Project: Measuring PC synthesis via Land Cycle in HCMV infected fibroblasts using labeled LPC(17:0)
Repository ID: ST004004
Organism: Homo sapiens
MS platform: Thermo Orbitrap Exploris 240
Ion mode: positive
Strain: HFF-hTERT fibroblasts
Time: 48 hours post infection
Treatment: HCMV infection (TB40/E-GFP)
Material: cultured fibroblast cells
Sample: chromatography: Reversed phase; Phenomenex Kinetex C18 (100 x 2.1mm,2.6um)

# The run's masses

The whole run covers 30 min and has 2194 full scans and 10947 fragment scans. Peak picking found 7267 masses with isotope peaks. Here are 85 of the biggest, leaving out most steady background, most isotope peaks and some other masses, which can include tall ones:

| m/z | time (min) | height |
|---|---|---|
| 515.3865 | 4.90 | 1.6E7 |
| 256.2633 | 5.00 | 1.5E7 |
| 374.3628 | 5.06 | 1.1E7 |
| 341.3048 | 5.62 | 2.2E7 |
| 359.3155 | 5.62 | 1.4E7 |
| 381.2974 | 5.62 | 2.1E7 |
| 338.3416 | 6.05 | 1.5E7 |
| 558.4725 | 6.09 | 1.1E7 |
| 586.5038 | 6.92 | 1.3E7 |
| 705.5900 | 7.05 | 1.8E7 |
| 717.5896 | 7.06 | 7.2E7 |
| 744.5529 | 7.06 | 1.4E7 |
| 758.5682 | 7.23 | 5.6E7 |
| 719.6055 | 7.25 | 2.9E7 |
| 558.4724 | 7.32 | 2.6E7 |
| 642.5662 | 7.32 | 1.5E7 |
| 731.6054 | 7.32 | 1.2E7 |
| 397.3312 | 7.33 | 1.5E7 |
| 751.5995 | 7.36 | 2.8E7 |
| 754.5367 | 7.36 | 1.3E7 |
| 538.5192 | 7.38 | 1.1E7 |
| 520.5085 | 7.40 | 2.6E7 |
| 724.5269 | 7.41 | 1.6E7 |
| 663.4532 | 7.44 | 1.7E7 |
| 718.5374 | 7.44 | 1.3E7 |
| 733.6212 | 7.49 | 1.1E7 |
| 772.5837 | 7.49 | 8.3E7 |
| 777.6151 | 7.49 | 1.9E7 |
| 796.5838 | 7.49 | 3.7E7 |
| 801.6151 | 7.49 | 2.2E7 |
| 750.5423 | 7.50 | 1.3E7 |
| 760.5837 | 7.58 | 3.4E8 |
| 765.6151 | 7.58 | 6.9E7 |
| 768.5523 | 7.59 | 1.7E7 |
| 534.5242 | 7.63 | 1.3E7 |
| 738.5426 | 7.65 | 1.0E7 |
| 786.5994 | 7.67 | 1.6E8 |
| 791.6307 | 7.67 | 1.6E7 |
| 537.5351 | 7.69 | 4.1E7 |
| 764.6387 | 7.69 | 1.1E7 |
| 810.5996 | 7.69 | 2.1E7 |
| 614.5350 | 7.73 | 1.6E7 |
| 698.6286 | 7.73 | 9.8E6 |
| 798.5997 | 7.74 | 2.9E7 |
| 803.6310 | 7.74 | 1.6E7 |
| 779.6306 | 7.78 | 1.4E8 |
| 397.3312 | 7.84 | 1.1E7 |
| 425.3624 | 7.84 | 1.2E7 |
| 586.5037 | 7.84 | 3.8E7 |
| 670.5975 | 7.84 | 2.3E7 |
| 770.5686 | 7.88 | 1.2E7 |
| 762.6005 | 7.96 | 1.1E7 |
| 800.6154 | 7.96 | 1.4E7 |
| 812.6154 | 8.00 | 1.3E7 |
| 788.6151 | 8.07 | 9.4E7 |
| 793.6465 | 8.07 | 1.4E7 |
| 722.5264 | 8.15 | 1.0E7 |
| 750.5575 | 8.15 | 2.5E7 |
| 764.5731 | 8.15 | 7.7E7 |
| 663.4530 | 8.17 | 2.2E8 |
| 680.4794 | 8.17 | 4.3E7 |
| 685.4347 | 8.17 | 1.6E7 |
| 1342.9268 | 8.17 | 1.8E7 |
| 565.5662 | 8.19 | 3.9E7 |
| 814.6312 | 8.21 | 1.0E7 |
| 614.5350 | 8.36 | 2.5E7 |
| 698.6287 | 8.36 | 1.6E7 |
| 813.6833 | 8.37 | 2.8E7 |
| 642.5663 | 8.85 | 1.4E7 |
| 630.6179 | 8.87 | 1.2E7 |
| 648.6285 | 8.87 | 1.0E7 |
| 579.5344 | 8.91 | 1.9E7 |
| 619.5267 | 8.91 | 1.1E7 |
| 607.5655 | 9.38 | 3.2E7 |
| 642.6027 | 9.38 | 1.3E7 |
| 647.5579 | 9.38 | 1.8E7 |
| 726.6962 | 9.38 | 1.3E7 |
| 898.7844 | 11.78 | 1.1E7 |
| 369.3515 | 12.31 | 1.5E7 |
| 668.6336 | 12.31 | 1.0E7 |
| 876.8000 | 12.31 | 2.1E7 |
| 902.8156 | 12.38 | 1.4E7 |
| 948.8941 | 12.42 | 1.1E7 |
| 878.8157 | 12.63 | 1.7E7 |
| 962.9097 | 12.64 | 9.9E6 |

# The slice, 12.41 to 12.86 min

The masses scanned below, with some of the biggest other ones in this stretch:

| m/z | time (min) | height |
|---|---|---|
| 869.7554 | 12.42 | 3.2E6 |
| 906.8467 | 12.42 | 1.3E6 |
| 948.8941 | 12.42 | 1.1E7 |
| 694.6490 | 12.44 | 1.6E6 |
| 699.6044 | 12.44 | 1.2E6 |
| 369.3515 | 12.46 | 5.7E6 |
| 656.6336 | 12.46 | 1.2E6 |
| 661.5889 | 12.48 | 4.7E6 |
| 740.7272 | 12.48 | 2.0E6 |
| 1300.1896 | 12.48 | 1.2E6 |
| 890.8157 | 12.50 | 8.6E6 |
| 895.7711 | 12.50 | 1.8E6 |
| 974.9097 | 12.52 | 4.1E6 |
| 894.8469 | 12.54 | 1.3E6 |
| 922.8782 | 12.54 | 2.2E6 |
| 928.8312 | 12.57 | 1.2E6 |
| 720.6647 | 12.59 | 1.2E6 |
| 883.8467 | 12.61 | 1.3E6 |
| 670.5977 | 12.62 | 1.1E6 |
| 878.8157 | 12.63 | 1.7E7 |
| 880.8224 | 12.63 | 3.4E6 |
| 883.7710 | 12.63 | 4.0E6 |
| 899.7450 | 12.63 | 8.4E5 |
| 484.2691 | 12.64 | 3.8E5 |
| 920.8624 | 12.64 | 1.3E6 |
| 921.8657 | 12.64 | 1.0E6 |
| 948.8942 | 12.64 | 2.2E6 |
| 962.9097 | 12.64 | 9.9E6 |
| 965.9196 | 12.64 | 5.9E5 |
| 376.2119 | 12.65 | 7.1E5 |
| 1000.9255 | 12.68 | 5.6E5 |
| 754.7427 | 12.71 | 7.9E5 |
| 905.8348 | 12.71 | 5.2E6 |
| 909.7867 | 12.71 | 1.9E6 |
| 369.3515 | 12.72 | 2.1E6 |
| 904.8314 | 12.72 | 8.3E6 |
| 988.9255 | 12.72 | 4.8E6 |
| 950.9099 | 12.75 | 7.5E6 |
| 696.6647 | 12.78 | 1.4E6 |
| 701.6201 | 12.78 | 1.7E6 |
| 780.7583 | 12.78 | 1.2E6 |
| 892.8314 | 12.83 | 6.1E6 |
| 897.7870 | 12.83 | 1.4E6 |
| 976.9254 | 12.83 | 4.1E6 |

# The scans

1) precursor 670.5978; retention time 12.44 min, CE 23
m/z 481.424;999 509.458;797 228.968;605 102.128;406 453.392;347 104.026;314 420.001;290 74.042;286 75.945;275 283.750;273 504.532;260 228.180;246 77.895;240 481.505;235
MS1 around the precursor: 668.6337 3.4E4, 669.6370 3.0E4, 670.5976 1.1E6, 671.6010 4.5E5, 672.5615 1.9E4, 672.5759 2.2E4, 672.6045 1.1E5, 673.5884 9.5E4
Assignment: Ion formula probably C40H80NO6+.

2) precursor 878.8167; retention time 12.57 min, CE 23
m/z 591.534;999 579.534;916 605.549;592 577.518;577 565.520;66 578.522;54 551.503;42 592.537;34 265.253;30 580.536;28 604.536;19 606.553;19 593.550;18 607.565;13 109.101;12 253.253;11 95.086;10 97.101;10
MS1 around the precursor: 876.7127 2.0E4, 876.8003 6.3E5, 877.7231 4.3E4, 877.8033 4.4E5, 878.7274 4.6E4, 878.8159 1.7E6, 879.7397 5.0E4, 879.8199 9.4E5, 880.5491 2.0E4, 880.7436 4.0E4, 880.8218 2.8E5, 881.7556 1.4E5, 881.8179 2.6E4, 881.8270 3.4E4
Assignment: [M+NH4]+ of TG 52:1, C55H104O6 (rule-based lipid annotation).
Peak assignments:
  m/z 551.503 C35H67O4+
  m/z 565.520 C36H69O4+
  m/z 577.518 C37H69O4+
  m/z 579.534 C37H71O4+
  m/z 591.534 C38H71O4+
  m/z 605.549 C39H73O4+

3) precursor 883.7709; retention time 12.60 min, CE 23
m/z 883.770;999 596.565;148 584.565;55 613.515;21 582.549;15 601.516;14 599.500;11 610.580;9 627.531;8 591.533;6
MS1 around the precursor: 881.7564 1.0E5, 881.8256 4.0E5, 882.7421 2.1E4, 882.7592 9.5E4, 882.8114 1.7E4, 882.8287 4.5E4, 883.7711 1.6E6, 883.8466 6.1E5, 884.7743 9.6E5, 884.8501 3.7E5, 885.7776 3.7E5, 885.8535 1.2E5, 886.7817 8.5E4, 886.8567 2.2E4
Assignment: Appears at about the same time as scan 2, and together they fit one molecule, C55H104O6, as [M+NH4]+ there and [M+Na]+ here. That would make the ion C55H104NaO6+.

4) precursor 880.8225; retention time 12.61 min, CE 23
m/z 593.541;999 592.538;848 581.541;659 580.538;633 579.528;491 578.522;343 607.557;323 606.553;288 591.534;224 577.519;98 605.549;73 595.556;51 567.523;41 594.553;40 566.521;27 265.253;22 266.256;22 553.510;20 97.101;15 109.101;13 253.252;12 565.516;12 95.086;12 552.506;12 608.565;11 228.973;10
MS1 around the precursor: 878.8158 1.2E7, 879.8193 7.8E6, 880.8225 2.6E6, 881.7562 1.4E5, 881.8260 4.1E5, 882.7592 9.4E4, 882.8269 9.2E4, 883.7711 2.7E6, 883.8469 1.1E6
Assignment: The ion is C55H108NO6+. The selected precursor is its M+2 isotope peak.

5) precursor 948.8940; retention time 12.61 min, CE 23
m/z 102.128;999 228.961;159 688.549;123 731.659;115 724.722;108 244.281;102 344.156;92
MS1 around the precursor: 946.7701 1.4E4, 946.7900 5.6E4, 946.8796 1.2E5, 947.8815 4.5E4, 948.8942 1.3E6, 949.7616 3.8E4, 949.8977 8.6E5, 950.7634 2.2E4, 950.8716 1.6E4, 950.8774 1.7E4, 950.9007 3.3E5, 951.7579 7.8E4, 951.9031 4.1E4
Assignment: Ion formula probably C60H118NO6+.

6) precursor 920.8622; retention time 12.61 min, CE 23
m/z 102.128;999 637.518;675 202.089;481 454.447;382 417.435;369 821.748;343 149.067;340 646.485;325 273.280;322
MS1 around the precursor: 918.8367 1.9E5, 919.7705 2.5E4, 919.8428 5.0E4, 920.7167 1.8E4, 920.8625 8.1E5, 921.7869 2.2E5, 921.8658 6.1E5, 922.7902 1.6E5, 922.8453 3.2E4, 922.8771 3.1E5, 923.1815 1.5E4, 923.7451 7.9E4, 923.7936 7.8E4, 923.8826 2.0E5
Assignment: Ion formula probably C58H114NO6+.

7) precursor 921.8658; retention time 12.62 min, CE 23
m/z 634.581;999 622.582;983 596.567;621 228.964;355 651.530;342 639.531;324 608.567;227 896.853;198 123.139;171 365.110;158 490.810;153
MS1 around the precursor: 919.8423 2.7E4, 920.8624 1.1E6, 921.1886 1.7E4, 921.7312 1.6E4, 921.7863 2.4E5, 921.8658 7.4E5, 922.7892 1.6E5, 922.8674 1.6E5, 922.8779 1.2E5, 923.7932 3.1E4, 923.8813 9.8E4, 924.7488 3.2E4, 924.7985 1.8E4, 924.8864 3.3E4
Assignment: Ion formula probably C58H114NO6+. The selected precursor is its M+1 isotope peak.

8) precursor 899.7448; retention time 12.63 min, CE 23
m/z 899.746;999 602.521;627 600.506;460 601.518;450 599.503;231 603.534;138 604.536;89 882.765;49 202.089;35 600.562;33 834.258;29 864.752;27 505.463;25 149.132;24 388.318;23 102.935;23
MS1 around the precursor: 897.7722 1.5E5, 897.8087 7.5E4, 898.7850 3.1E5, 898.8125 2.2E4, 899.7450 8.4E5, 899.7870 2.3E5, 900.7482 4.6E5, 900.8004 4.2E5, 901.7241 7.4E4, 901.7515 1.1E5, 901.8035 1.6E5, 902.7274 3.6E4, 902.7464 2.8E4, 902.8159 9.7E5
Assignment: Comes out with scan 2, and together they fit one molecule, C55H104O6, as [M+NH4]+ there and [M+K]+ here. So this ion is probably C55H104KO6+.

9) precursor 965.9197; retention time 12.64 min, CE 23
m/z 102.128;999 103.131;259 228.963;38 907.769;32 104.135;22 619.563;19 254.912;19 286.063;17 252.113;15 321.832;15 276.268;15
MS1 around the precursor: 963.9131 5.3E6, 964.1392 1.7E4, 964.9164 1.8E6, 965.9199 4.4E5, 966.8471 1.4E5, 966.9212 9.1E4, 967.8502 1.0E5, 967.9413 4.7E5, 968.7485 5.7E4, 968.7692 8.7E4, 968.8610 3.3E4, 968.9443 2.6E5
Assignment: Ion formula probably C60H121N2O6+. Another ion of the same compound would help confirm this.
Peak assignments:
  m/z 102.128 C6H16N+

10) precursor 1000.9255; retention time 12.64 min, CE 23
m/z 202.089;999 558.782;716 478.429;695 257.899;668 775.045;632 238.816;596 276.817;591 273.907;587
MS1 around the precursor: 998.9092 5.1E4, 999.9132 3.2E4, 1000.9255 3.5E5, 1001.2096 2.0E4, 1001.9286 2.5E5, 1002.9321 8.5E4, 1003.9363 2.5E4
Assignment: Ion formula probably C64H122NO6+. A better scan would help confirm this. Some main peaks are unassigned, so the spectrum may be mixed.

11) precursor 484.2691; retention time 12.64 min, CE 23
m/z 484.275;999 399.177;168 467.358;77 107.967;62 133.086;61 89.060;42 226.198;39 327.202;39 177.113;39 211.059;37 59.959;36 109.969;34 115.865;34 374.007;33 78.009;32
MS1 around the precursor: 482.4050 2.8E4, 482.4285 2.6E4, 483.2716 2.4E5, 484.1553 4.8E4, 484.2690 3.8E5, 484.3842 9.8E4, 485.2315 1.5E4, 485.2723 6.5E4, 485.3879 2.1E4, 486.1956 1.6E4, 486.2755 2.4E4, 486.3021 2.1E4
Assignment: No confident formula. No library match.

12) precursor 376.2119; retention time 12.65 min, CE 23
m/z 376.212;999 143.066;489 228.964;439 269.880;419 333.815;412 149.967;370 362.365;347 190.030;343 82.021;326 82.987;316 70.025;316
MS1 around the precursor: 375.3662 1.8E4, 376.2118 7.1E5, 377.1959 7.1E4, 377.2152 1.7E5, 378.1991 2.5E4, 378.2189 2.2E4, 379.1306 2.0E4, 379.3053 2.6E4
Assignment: Ion formula probably C21H30NO5+. A better scan would help confirm this. Some main peaks are unassigned, so the spectrum may be mixed.

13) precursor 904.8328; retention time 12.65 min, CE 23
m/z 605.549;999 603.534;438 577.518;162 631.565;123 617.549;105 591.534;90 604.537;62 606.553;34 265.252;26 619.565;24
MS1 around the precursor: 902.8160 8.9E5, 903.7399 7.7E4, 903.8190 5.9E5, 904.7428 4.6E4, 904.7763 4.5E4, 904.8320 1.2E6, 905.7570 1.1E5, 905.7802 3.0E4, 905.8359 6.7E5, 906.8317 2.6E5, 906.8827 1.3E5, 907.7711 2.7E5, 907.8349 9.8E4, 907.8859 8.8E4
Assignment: Lipid: TG 54:2 (C57H106O6, [M+NH4]+). Sum composition; the individual chains are not resolved.
Peak assignments:
  m/z 577.518 C37H69O4+
  m/z 591.534 C38H71O4+
  m/z 603.534 C39H71O4+
  m/z 605.549 C39H73O4+
  m/z 617.549 C40H73O4+
  m/z 631.565 C41H75O4+

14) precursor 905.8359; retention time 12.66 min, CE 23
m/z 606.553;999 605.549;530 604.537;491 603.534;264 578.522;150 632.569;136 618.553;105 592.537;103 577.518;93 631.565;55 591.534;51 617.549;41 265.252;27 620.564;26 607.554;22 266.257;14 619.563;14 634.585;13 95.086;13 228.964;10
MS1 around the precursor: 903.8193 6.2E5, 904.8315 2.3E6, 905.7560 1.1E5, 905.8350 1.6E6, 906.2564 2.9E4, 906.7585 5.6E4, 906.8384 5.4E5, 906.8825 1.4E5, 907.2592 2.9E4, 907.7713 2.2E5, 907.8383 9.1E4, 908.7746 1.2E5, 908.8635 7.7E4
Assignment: The ion is C57H110NO6+. The selected precursor is its M+1 isotope peak.

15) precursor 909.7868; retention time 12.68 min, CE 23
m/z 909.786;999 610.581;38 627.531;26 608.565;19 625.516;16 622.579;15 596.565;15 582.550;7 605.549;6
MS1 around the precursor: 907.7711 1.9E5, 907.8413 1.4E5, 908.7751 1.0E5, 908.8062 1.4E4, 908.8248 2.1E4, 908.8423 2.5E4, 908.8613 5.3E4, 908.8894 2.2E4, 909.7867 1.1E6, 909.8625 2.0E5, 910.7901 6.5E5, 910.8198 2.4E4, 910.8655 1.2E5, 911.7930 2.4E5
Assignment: Appears at about the same time as scan 13, and together they fit one molecule, C57H106O6, as [M+NH4]+ there and [M+Na]+ here. That would make the ion C57H106NaO6+.

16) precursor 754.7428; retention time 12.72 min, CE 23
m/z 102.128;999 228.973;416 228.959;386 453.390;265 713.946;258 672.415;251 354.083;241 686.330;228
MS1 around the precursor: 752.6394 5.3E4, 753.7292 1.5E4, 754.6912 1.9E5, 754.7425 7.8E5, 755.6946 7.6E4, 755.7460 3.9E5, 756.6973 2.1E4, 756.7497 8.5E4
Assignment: Ion formula probably C51H96NO2+. Some main peaks are unassigned, so the spectrum may be mixed.

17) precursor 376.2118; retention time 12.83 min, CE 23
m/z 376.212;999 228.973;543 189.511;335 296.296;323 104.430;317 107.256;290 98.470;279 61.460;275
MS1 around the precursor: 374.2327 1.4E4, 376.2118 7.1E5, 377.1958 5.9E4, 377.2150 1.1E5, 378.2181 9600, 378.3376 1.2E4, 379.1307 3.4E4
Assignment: Ion formula probably C21H30NO5+. A better scan would help confirm this. Some main peaks are unassigned, so the spectrum may be mixed.

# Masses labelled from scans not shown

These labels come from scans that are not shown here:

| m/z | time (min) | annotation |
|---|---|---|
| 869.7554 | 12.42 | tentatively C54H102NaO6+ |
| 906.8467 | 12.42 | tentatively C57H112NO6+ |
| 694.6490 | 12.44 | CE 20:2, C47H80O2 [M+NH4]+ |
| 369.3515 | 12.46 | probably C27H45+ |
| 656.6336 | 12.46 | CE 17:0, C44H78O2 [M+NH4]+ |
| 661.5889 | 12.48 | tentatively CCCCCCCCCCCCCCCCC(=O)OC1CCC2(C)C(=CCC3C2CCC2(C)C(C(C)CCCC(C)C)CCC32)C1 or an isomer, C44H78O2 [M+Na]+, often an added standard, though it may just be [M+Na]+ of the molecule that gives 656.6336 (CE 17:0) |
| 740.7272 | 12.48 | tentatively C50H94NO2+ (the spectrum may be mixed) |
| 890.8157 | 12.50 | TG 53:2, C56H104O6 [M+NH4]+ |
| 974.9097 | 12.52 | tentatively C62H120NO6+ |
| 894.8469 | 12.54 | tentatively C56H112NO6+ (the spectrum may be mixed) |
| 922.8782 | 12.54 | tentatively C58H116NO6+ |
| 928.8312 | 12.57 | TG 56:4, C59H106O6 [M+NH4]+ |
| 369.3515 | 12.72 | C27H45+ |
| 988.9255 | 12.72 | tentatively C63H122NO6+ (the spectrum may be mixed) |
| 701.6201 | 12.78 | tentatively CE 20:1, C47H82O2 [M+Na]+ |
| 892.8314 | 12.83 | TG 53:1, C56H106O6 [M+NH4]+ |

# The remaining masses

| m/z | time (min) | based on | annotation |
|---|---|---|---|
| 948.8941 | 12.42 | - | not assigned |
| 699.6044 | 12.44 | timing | probably [M+Na]+ of the molecule that gives 694.6490 (CE 20:2) |
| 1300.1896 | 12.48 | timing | probably [2M+Na]+ of the molecule that gives 656.6336 (CE 17:0) |
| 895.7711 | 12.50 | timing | probably [M+Na]+ of the molecule that gives 890.8157 (TG 53:2) |
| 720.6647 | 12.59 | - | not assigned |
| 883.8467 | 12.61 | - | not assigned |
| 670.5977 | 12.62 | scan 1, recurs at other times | tentatively C40H80NO6+ (perhaps background, or a peak's tail) |
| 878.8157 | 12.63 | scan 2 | TG 52:1, C55H104O6 [M+NH4]+ |
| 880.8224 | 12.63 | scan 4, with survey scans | probably an isotope peak of 878.8157 |
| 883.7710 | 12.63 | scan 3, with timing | probably [M+Na]+ of the molecule that gives 878.8157 (TG 52:1) |
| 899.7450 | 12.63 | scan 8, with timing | probably [M+K]+ of the molecule that gives 878.8157 (TG 52:1) |
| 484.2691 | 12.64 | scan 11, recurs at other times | not assigned (perhaps background, or a peak's tail) |
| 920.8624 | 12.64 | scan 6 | tentatively C58H114NO6+ |
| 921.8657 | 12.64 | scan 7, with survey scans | probably an isotope peak of 920.8624 |
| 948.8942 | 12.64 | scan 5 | tentatively C60H118NO6+ |
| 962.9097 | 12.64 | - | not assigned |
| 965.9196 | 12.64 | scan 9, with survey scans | probably an isotope peak of 962.9097, and not the ion that its scan alone suggests |
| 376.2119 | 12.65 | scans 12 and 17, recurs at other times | tentatively C21H30NO5+ (the spectrum may be mixed) (perhaps background, or a peak's tail) |
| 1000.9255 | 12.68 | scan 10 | tentatively C64H122NO6+ (the spectrum may be mixed) |
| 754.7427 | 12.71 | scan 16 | tentatively C51H96NO2+ (the spectrum may be mixed) |
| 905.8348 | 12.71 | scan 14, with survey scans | probably an isotope peak of 904.8314 |
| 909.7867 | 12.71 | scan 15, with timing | probably [M+Na]+ of the molecule that gives 904.8314 (TG 54:2) |
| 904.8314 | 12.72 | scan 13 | TG 54:2, C57H106O6 [M+NH4]+ |
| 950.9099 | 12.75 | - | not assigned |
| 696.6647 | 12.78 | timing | probably [M+NH4]+ of the molecule that gives 701.6201 (tentatively CE 20:1) |
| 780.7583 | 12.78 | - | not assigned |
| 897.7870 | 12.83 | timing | probably [M+Na]+ of the molecule that gives 892.8314 (TG 53:1) |
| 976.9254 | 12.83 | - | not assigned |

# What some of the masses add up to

- At 12.44 min, 2 masses probably come from one molecule, CE 20:2 (C47H80O2): 694.6490 [M+NH4]+ and 699.6044 [M+Na]+.
- At 12.46 min, 2 masses probably come from one molecule, CE 17:0 (C44H78O2): 656.6336 [M+NH4]+ and 1300.1896 [2M+Na]+.
- At 12.50 min, 2 masses probably come from one molecule, TG 53:2 (C56H104O6): 890.8157 [M+NH4]+ and 895.7711 [M+Na]+.
- At 12.63 min, 3 masses probably come from one molecule, TG 52:1 (C55H104O6): 878.8157 [M+NH4]+, 883.7710 [M+Na]+ and 899.7450 [M+K]+.
- At 12.72 min, 2 masses probably come from one molecule, TG 54:2 (C57H106O6): 904.8314 [M+NH4]+ and 909.7867 [M+Na]+.
- At 12.78 min, 2 masses probably come from one molecule, tentatively CE 20:1 (C47H82O2): 701.6201 [M+Na]+ and 696.6647 [M+NH4]+.
- At 12.83 min, 2 masses probably come from one molecule, TG 53:1 (C56H106O6): 892.8314 [M+NH4]+ and 897.7870 [M+Na]+.